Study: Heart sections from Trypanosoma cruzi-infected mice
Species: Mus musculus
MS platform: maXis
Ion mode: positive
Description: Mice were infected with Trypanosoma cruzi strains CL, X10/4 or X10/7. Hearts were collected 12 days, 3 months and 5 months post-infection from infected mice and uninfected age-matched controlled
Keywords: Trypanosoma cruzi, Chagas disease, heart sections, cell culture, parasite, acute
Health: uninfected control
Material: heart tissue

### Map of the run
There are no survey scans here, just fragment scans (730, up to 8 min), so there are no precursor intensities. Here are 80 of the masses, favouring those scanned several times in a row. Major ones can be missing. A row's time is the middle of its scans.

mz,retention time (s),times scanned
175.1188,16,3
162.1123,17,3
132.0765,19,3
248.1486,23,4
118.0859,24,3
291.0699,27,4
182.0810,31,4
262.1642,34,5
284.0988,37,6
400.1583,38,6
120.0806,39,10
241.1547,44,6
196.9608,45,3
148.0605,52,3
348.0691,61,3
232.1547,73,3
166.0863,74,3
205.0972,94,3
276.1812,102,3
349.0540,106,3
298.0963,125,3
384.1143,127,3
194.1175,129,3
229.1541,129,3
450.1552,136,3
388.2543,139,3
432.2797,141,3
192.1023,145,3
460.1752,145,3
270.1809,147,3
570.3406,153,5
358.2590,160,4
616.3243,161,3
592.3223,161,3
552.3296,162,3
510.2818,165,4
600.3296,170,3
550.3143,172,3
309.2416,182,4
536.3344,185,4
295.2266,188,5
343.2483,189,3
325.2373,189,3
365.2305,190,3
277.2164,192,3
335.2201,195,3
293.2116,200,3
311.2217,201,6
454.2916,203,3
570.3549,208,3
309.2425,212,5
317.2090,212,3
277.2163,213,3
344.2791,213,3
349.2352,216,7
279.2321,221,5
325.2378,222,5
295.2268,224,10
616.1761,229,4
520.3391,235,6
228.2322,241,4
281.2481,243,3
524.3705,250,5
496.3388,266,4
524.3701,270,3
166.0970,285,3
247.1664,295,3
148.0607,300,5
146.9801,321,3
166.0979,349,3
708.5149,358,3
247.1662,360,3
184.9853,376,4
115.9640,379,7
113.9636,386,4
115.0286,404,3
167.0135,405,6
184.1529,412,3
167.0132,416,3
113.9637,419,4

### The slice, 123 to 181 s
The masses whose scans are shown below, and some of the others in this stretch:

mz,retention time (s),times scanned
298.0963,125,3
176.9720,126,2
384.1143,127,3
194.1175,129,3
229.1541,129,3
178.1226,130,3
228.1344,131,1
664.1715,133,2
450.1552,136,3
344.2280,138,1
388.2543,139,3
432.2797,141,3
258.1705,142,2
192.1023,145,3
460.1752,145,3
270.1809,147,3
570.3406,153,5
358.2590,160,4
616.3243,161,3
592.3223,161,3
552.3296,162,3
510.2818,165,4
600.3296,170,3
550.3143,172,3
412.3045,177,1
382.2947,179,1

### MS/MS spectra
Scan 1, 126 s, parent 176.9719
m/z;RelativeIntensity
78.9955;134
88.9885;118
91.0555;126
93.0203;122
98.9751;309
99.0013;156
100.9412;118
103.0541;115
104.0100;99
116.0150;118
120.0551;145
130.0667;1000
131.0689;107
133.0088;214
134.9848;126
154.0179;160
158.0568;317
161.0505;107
Precursor loses H3PO4 to 78.9955.

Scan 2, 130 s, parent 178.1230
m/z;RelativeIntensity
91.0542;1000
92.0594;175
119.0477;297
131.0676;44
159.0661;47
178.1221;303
Composition C11H16NO+; not identified further. A better scan would help confirm this.
Fragment ions: 91.0542 C7H7+ loss of C4H9NO; 119.0477 C8H7O+ loss of C3H9N; 178.1221 C11H16NO+ precursor

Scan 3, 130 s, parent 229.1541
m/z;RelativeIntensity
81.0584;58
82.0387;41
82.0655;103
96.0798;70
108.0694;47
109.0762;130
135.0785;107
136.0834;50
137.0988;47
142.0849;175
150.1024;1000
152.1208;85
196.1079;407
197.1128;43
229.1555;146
Best ion formula, uncertain: C11H21N2O3+. A better scan would help confirm this.
Fragment ions: 82.0655 C5H8N+; 96.0798 C6H10N+; 109.0762 C6H9N2+; 142.0849 C7H12NO2+ loss of C4H9NO; 229.1555 C11H21N2O3+ precursor

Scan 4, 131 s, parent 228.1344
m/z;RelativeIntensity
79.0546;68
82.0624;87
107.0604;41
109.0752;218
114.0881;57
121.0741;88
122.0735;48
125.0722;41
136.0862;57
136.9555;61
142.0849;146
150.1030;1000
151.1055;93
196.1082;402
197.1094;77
Best ion formula, uncertain: C10H18N3O3+. A better scan would help confirm this.
Fragment ions: 79.0546 C6H7+; 107.0604 C6H7N2+; 109.0752 C6H9N2+; 136.0862 C7H10N3+ loss of C3H8O3; 142.0849 C7H12NO2+ loss of C3H6N2O; 150.1030 C8H12N3+ loss of C2H6O3; 196.1082 C9H14N3O2+ loss of CH4O

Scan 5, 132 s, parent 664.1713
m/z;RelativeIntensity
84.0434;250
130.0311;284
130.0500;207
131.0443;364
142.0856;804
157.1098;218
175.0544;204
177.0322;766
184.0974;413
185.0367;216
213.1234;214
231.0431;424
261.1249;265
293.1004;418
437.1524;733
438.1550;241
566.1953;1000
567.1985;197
Precursor loses H3PO4 to 566.1953. Fragments with one fitting formula: 130.0500 C5H8NO3+.

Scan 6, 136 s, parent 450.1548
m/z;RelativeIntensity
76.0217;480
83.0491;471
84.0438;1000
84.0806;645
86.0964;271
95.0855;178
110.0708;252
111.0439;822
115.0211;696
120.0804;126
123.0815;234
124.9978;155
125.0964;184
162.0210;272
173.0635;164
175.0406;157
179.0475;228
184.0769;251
Likely formula C17H27N3O9S ([M+H]+, ion C17H28N3O9S+).
Fragment ions: 76.0217 C2H6NS+; 83.0491 C5H7O+; 84.0438 C4H6NO+; 84.0806 C5H10N+; 86.0964 C5H12N+; 95.0855 C7H11+; 110.0708 C5H8N3+; 111.0439 C6H7O2+; 115.0211 C5H7OS+; 120.0804 C8H10N+; 123.0815 C8H11O+; 124.9978 C4HN2O3+; 125.0964 C8H13O+; 162.0210 C5H8NO3S+; 173.0635 C8H13O2S+; 184.0769 C12H10NO+

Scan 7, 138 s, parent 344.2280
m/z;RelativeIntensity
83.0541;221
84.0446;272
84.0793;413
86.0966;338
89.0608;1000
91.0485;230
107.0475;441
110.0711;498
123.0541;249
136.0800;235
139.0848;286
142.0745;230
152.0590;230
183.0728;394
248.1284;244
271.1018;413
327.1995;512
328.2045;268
Best ion formula, uncertain: C14H34NO8+. A better scan would help confirm this. Much of the strong signal is not assigned to this ion.

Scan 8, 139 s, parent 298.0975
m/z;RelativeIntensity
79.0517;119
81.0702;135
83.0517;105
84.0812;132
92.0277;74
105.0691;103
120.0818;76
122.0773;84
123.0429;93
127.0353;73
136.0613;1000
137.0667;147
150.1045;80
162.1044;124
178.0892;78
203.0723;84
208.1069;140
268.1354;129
[M+H]+ of C11H15N5O3S; a weak lead is 5'-methylthioadenosine, CSCC1OC(n2cnc3c(N)ncnc32)C(O)C1O or something close to it. A better scan would help confirm this.
Fragment ions: 81.0702 C6H9+; 84.0812 C5H10N+; 105.0691 C8H9+; 120.0818 C8H10N+; 136.0613 C5H6N5+; 208.1069 C10H14N3O2+ loss of CH2N2OS
Ranked candidates for C11H15N5O3S [M+H]+: 0.35 5'-methylthioadenosine, CSCC1OC(n2cnc3c(N)ncnc32)C(O)C1O; 0.65 not listed

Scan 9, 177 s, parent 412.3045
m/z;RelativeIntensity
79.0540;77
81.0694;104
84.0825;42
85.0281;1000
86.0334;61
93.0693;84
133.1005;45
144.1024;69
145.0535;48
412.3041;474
[M+H]+ of CAR 16:2;O, C23H41NO5 (rule-based lipid annotation).
Fragment ions: 79.0540 C6H7+; 81.0694 C6H9+; 85.0281 C4H5O2+; 93.0693 C7H9+; 133.1005 C10H13+; 144.1024 C7H14NO2+; 412.3041 C23H42NO5+ precursor

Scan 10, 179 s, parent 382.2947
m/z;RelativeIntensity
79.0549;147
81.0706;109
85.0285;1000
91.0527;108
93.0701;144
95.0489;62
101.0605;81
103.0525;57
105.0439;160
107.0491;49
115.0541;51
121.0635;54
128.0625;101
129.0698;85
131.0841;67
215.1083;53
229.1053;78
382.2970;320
Composition C22H40NO4+; not identified further.
Fragment ions: 79.0549 C6H7+; 81.0706 C6H9+; 85.0285 C4H5O2+; 93.0701 C7H9+; 95.0489 C6H7O+; 101.0605 C5H9O2+; 115.0541 C9H7+; 121.0635 C8H9O+; 129.0698 C10H9+; 131.0841 C10H11+; 382.2970 C22H40NO4+ precursor

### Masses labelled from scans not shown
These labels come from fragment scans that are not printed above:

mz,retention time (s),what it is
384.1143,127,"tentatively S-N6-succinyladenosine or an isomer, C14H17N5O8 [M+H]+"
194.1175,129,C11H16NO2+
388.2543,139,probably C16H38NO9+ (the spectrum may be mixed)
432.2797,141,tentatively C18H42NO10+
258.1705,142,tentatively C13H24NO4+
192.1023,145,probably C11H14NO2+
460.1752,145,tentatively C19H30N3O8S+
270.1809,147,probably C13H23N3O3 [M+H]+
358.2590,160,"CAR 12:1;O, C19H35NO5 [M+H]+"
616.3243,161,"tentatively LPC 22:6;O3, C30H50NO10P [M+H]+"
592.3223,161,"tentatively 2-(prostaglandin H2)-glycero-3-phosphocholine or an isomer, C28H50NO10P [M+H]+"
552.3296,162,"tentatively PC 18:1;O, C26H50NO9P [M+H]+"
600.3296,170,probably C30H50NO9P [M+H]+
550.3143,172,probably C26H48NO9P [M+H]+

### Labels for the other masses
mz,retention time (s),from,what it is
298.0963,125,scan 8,"tentatively 5'-methylthioadenosine or an isomer, C11H15N5O3S [M+H]+"
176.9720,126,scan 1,unknown
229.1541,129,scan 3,tentatively C11H21N2O3+
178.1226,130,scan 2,probably C11H16NO+
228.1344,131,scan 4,tentatively C10H18N3O3+
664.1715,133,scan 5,unknown
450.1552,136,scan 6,probably C17H27N3O9S [M+H]+
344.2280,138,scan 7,tentatively C14H34NO8+ (the spectrum may be mixed)
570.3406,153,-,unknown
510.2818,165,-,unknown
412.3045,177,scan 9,"CAR 16:2;O, C23H41NO5 [M+H]+"
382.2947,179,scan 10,C22H40NO4+